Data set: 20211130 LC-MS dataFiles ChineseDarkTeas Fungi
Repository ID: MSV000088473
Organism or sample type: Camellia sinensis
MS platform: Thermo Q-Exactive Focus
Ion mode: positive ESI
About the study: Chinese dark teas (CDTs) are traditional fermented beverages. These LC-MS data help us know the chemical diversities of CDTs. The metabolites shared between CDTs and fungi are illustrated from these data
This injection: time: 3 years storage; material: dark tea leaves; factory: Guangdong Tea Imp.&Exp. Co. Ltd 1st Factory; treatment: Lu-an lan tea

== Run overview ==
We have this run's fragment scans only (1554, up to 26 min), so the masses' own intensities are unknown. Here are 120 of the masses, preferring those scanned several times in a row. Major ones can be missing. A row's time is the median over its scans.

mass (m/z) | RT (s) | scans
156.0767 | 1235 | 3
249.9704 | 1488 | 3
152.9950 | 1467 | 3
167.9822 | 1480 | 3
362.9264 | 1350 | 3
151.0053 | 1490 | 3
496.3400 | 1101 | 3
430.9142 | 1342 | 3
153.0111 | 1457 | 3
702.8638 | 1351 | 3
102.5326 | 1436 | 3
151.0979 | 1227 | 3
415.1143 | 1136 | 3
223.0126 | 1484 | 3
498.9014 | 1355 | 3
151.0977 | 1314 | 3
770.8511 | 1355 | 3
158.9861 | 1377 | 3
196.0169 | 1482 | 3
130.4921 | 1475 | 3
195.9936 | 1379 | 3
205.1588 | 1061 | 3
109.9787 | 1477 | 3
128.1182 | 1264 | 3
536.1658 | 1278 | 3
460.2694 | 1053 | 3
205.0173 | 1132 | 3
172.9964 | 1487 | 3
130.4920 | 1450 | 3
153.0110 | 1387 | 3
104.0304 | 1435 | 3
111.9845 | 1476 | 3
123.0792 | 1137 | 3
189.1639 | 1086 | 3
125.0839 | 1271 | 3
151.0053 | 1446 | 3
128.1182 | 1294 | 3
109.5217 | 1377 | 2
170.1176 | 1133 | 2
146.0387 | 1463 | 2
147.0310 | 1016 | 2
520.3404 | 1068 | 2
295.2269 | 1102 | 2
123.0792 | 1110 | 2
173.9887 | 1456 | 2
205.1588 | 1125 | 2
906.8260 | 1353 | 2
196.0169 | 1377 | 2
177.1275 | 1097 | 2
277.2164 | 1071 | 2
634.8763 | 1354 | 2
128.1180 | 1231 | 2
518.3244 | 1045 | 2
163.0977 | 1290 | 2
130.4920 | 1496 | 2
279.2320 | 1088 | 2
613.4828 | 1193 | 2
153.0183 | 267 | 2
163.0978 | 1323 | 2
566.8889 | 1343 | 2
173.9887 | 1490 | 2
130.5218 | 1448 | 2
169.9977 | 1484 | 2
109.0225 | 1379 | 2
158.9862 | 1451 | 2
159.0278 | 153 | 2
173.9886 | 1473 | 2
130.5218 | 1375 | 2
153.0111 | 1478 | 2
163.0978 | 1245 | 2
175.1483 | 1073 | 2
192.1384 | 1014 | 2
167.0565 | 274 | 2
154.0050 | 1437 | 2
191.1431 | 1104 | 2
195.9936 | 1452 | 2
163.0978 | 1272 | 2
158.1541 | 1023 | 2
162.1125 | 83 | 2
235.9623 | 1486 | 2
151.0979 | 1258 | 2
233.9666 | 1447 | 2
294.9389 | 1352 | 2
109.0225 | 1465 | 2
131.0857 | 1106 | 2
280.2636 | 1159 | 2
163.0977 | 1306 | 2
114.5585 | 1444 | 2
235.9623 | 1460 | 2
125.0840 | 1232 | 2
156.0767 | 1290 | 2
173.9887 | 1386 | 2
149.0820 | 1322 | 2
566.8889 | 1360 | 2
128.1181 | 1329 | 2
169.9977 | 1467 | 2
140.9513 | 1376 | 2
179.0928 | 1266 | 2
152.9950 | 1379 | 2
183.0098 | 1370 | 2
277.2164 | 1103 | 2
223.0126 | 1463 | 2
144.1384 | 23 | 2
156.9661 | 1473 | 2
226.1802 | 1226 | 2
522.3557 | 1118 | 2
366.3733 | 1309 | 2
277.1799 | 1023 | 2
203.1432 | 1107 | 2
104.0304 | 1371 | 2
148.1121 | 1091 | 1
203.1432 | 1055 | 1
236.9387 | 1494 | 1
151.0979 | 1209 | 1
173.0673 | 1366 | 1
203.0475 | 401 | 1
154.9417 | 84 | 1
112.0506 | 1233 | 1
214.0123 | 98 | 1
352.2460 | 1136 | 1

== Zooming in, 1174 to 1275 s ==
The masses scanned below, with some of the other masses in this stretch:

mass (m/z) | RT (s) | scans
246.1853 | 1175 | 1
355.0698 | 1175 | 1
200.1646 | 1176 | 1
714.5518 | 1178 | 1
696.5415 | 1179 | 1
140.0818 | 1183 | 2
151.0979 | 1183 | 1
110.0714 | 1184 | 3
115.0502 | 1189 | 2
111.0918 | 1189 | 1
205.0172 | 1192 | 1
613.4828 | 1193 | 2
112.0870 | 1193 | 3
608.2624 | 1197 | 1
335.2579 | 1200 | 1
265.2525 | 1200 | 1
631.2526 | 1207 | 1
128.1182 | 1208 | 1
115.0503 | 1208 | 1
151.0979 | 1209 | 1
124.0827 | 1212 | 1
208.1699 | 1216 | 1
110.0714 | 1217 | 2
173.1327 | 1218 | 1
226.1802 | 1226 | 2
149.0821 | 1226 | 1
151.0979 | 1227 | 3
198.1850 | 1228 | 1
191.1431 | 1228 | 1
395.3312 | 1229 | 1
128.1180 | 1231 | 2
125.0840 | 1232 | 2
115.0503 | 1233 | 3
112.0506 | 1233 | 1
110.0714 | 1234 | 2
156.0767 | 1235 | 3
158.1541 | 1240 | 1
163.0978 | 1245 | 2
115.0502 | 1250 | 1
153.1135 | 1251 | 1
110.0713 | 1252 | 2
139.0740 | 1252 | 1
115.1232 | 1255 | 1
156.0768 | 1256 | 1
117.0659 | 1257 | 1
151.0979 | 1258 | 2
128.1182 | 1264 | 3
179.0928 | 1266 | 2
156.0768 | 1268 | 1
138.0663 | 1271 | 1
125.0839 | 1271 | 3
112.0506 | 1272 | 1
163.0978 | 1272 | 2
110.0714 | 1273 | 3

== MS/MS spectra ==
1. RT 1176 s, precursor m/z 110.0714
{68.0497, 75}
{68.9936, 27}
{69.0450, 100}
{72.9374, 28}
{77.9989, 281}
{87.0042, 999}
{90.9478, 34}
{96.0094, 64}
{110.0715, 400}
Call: Likely formula C5H7N3 ([M+H]+, ion C5H8N3+). Much of the strong signal is not assigned to this ion.

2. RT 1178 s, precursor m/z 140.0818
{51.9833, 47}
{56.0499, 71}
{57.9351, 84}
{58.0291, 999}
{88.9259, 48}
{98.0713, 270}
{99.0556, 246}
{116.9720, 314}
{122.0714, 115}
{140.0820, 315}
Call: Likely formula C6H9N3O ([M+H]+, ion C6H10N3O+).
Structure candidates for C6H9N3O [M+H]+, most likely first: 2-methoxy-4,6-dimethyl-1,3,5-triazine, COc1nc(C)nc(C)n1 15%; other 85%
Peak formulas, by exact mass: 140.0820: C6H10N3O+ (precursor); 122.0714: C6H8N3+ (H2O lost); 99.0556: C4H7N2O+ (C2H3N lost); 98.0713: C4H8N3+ (C2H2O lost); 58.0291: C2H4NO+ (C4H6N2 lost); 56.0499: C3H6N+ (C3H4N2O lost)

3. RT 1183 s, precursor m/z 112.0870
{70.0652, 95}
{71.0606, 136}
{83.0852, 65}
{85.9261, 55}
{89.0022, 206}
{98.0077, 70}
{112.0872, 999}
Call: Composition C5H10N3+; not identified further.

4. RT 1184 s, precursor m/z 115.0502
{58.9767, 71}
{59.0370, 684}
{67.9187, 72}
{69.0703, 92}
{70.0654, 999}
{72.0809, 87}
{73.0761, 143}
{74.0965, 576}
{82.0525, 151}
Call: Tentative composition C4H7N2O2+.

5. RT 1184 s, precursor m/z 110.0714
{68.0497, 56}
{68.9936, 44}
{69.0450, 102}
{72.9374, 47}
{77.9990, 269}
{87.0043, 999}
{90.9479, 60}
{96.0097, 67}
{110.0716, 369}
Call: Likely formula C5H7N3 ([M+H]+, ion C5H8N3+). Much of the strong signal is not assigned to this ion.

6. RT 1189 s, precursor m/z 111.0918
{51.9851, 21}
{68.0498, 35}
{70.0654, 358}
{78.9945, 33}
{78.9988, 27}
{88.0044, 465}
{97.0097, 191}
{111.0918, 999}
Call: Composition C6H11N2+; not identified further.

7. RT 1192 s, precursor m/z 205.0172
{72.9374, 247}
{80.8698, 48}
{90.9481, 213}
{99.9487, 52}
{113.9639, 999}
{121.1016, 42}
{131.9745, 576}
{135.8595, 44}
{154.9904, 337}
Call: Reads as inorganic or metal-containing ion.

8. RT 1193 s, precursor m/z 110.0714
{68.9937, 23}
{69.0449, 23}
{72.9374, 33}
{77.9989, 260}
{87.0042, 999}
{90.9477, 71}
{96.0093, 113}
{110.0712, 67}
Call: Composition C5H8N3+; not identified further. A better scan would help confirm this. Much of the strong signal is not assigned to this ion.

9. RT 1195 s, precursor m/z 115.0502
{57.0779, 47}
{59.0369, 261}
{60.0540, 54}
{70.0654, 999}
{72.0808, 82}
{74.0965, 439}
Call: Composition C4H7N2O2+; not identified further.

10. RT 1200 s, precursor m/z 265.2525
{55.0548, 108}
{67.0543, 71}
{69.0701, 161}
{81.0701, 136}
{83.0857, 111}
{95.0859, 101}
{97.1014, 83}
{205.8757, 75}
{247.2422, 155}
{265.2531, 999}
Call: Tentatively the lipid FA 18:1 (C18H34O2, [M+H-H2O]+). A better scan would help confirm this.
Peak formulas, by exact mass: 265.2531: C18H33O+ (precursor); 247.2422: C18H31+ (H2O lost); 97.1014: C7H13+; 95.0859: C7H11+; 83.0857: C6H11+; 81.0701: C6H9+; 69.0701: C5H9+; 67.0543: C5H7+; 55.0548: C4H7+

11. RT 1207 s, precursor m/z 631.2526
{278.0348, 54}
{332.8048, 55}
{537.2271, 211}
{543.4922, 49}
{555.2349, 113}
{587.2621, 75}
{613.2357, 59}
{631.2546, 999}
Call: Formula candidates: C34H40NaO10+, score 0.16.

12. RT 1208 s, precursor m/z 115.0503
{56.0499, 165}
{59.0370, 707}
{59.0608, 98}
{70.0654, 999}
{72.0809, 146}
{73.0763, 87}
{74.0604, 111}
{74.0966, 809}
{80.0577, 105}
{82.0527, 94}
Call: Tentative composition C4H7N2O2+.

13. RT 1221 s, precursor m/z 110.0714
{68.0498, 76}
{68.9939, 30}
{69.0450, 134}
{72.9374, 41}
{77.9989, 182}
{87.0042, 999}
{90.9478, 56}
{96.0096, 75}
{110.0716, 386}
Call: Likely formula C5H7N3 ([M+H]+, ion C5H8N3+). Much of the strong signal is not assigned to this ion.

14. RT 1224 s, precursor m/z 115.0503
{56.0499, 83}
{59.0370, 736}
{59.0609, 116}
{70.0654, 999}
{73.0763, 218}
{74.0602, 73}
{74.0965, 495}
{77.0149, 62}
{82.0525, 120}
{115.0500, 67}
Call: Tentative composition C4H7N2O2+.

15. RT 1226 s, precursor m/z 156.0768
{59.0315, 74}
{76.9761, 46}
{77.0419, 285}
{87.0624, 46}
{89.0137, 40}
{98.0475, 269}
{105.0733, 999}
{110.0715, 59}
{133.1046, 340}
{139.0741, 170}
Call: Tentative composition C6H10N3O2+. A better scan would help confirm this. Much of the strong signal is not assigned to this ion.

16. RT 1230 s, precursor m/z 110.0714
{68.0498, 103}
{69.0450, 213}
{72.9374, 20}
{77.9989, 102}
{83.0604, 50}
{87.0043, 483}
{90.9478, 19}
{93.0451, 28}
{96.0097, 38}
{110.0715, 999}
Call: Tentative composition C5H8N3+.

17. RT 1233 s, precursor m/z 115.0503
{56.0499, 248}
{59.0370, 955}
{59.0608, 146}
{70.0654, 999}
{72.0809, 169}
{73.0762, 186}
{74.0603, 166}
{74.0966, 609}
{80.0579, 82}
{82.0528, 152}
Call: Tentative composition C4H7N2O2+.

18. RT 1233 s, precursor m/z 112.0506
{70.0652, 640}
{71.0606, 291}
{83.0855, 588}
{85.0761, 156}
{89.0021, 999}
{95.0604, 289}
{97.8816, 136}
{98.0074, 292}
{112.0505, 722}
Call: Tentative composition C4H6N3O+. May be an in-source fragment.

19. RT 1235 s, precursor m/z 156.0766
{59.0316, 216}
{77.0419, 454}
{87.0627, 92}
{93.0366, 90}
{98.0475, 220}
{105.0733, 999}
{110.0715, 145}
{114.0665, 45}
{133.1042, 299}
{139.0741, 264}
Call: Tentative composition C6H10N3O2+. A better scan would help confirm this. Much of the strong signal is not assigned to this ion.

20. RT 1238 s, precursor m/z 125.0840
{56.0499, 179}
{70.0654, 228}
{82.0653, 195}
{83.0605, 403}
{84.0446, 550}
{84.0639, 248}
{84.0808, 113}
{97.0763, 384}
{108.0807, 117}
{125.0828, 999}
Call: Small ions: 108.0807 C7H10N+, 97.0763 C5H9N2+, 84.0808 C5H10N+, 84.0446 C4H6NO+, 83.0605 C4H7N2+, 82.0653 C5H8N+, 70.0654 C4H8N+, 56.0499 C3H6N+. Commonly read as 84.0808 (lysine or pipecolate immonium), 84.0446 (glutamate or glutamine fragment), 70.0654 (proline immonium), though other structures fit.

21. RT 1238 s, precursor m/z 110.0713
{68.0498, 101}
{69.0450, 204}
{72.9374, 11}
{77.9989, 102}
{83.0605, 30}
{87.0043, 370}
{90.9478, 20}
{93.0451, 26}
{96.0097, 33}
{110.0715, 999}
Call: Tentative composition C5H8N3+.

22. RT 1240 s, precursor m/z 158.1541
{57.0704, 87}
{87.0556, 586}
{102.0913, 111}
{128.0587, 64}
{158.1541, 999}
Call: Likely formula C9H19NO ([M+H]+, ion C9H20NO+).

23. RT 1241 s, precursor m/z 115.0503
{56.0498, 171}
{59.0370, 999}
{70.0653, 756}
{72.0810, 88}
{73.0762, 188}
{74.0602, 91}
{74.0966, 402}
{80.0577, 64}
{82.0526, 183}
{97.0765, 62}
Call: Tentative composition C4H7N2O2+.

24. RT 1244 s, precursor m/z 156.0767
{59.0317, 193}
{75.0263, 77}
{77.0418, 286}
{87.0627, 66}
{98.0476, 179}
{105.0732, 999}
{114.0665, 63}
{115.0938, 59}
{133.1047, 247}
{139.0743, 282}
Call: Tentative composition C6H10N3O2+. A better scan would help confirm this. Much of the strong signal is not assigned to this ion.

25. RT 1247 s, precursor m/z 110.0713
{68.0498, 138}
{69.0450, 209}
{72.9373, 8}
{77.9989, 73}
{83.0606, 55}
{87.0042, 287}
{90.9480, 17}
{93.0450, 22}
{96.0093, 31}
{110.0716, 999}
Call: Tentative composition C5H8N3+.
Peak formulas, by exact mass: 110.0716: C5H8N3+ (precursor); 93.0450: C5H5N2+ (NH3 lost); 83.0606: C4H7N2+ (HCN lost); 69.0450: C3H5N2+ (C2H3N lost); 68.0498: C4H6N+ (CH2N2 lost)

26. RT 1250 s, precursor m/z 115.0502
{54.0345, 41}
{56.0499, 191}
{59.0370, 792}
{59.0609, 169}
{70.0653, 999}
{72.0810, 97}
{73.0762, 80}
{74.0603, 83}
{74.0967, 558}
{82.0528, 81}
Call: Tentative composition C4H7N2O2+.

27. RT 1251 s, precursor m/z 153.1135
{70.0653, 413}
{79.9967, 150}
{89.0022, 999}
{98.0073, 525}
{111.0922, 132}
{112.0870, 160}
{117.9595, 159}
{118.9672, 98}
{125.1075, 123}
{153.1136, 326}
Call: Composition C7H13N4+; not identified further. A better scan would help confirm this.

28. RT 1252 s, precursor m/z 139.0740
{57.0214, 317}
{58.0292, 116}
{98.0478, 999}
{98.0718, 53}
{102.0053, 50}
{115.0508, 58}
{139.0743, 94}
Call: Small ions: 98.0718 C4H8N3+.

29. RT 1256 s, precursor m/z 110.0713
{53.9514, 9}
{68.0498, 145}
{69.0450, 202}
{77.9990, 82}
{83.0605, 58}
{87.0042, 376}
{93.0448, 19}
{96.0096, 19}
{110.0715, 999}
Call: Tentative composition C5H8N3+.

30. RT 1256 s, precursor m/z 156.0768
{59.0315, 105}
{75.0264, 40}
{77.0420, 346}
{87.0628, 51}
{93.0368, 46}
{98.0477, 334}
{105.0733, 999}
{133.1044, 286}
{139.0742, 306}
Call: Tentative composition C6H10N3O2+. A better scan would help confirm this. Much of the strong signal is not assigned to this ion.

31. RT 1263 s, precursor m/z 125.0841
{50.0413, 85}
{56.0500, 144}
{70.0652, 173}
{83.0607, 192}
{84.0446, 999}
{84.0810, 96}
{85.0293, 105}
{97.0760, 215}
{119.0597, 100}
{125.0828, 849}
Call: Small ions: 97.0760 C5H9N2+, 84.0810 C5H10N+, 84.0446 C4H6NO+, 83.0607 C4H7N2+, 70.0652 C4H8N+, 56.0500 C3H6N+. Commonly read as 84.0446 (glutamate or glutamine fragment), 70.0652 (proline immonium), though other structures fit.

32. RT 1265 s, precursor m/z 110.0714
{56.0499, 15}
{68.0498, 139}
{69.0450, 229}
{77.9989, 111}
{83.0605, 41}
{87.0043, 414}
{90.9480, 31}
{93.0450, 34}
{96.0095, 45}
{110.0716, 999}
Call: Tentative composition C5H8N3+.

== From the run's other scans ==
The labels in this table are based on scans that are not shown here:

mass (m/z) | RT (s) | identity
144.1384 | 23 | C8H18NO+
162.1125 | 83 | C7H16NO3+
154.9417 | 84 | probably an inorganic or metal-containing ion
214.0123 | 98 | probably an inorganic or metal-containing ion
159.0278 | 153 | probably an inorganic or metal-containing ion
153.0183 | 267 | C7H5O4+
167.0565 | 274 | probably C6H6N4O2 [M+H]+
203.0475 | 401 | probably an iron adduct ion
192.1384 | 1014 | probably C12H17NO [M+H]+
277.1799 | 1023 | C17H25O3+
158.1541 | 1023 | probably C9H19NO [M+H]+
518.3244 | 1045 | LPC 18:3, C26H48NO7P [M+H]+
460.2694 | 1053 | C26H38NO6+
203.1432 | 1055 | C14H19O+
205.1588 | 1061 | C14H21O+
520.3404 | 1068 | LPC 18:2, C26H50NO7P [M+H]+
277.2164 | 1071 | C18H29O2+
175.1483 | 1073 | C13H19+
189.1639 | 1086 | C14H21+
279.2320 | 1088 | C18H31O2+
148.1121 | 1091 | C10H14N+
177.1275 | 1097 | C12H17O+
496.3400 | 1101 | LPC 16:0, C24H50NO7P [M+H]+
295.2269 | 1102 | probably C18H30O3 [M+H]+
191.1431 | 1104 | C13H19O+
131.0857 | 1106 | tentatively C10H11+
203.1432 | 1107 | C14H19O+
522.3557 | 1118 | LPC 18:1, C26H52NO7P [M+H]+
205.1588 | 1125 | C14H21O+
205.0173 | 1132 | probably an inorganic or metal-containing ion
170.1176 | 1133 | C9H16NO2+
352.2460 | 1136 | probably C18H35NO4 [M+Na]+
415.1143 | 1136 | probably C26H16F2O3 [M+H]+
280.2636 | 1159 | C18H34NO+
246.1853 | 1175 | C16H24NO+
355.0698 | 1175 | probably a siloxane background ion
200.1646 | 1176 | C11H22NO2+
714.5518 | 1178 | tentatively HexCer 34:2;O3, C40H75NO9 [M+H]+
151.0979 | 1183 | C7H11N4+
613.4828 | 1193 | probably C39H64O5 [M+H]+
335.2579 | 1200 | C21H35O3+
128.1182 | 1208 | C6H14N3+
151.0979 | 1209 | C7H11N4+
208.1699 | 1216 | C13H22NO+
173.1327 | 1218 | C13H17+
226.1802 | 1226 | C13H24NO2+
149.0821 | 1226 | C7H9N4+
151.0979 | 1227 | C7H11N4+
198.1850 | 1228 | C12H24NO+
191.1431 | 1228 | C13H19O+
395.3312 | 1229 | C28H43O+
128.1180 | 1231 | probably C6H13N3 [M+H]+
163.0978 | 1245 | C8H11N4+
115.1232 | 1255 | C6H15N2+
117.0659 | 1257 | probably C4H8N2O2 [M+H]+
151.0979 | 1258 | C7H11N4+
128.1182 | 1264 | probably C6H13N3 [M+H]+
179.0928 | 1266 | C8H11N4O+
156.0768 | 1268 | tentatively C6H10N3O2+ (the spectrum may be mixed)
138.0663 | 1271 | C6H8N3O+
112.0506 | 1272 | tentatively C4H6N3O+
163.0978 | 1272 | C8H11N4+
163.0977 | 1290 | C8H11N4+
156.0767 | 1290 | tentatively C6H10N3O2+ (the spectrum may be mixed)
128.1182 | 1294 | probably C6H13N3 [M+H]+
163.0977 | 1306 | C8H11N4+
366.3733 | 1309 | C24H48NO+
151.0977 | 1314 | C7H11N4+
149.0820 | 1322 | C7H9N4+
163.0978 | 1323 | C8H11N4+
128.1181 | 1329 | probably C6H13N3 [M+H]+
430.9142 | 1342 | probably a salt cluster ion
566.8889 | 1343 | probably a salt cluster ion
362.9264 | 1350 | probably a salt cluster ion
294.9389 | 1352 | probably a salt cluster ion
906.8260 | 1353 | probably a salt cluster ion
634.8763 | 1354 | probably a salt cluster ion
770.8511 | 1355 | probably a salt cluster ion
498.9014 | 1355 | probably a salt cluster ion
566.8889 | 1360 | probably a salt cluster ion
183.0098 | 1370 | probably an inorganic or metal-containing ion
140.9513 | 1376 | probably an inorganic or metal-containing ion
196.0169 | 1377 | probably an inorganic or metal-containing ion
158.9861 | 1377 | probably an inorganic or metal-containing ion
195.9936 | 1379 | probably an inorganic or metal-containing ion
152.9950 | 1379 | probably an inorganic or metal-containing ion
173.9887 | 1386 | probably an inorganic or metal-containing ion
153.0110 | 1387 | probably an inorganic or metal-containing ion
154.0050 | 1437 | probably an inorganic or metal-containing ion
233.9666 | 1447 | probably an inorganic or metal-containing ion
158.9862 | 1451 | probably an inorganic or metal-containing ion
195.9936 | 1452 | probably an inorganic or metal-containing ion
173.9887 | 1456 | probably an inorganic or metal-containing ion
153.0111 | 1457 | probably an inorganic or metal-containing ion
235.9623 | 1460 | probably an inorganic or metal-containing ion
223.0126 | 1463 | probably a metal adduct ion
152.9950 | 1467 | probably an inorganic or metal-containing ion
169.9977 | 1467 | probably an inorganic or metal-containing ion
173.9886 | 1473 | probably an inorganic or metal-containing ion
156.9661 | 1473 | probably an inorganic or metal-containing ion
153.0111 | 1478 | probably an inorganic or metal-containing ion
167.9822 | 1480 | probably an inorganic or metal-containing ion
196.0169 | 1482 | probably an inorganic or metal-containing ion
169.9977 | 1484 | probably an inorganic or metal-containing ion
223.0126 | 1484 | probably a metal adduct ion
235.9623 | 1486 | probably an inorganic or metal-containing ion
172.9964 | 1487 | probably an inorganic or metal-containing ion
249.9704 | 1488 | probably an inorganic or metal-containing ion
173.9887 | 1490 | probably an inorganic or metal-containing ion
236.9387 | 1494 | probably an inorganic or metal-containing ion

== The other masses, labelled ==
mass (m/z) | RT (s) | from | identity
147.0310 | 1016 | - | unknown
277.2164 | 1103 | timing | probably [M+H-H2O]+ of the molecule that gives 295.2269 (C18H30O3)
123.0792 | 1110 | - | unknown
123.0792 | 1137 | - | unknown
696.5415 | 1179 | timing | probably [M+H-H2O]+ of the molecule that gives 714.5518 (tentatively HexCer 34:2;O3)
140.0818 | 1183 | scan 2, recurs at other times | probably C6H9N3O [M+H]+ (perhaps background, or a peak's tail)
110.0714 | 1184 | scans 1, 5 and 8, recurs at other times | probably C5H7N3 [M+H]+ (the spectrum may be mixed) (perhaps background, or a peak's tail)
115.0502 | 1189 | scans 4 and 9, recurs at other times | tentatively C4H7N2O2+ (perhaps background, or a peak's tail)
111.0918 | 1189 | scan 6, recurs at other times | probably C6H11N2+ (perhaps background, or a peak's tail)
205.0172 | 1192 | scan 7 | probably an inorganic or metal-containing ion
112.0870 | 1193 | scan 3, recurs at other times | probably C5H10N3+ (perhaps background, or a peak's tail)
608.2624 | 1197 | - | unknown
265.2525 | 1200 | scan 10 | tentatively FA 18:1, C18H34O2 [M+H-H2O]+
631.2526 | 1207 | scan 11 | unknown
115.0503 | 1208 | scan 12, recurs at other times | tentatively C4H7N2O2+ (perhaps background, or a peak's tail)
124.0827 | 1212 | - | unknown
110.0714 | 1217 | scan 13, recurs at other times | probably C5H7N3 [M+H]+ (the spectrum may be mixed) (perhaps background, or a peak's tail)
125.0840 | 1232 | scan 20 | unknown
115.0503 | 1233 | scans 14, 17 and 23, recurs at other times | tentatively C4H7N2O2+ (perhaps background, or a peak's tail)
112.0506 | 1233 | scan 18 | tentatively C4H6N3O+
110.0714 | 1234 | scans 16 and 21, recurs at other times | tentatively C5H8N3+ (perhaps background, or a peak's tail)
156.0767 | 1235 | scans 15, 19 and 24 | tentatively C6H10N3O2+ (the spectrum may be mixed)
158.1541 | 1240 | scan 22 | probably C9H19NO [M+H]+
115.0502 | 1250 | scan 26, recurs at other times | tentatively C4H7N2O2+ (perhaps background, or a peak's tail)
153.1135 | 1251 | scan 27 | probably C7H13N4+
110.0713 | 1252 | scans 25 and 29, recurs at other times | tentatively C5H8N3+ (perhaps background, or a peak's tail)
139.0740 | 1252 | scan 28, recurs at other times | unknown (perhaps background, or a peak's tail)
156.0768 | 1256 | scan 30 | tentatively C6H10N3O2+ (the spectrum may be mixed)
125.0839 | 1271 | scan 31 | unknown
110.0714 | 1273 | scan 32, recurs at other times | tentatively C5H8N3+ (perhaps background, or a peak's tail)
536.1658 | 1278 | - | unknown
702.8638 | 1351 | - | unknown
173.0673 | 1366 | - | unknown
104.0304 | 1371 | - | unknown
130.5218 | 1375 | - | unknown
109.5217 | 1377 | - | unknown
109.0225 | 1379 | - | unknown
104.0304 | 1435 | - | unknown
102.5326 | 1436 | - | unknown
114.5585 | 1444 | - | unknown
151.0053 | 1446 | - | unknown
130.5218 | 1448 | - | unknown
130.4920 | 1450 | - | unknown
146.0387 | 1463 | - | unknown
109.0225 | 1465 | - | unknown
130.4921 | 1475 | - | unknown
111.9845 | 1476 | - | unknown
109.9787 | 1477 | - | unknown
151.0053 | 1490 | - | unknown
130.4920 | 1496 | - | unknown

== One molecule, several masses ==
- At 1102 s, 2 masses probably come from one molecule, C18H30O3: 295.2269 [M+H]+ and 277.2164 [M+H-H2O]+.
- At 1178 s, 2 masses probably come from one molecule, tentatively HexCer 34:2;O3 (C40H75NO9): 714.5518 [M+H]+ and 696.5415 [M+H-H2O]+.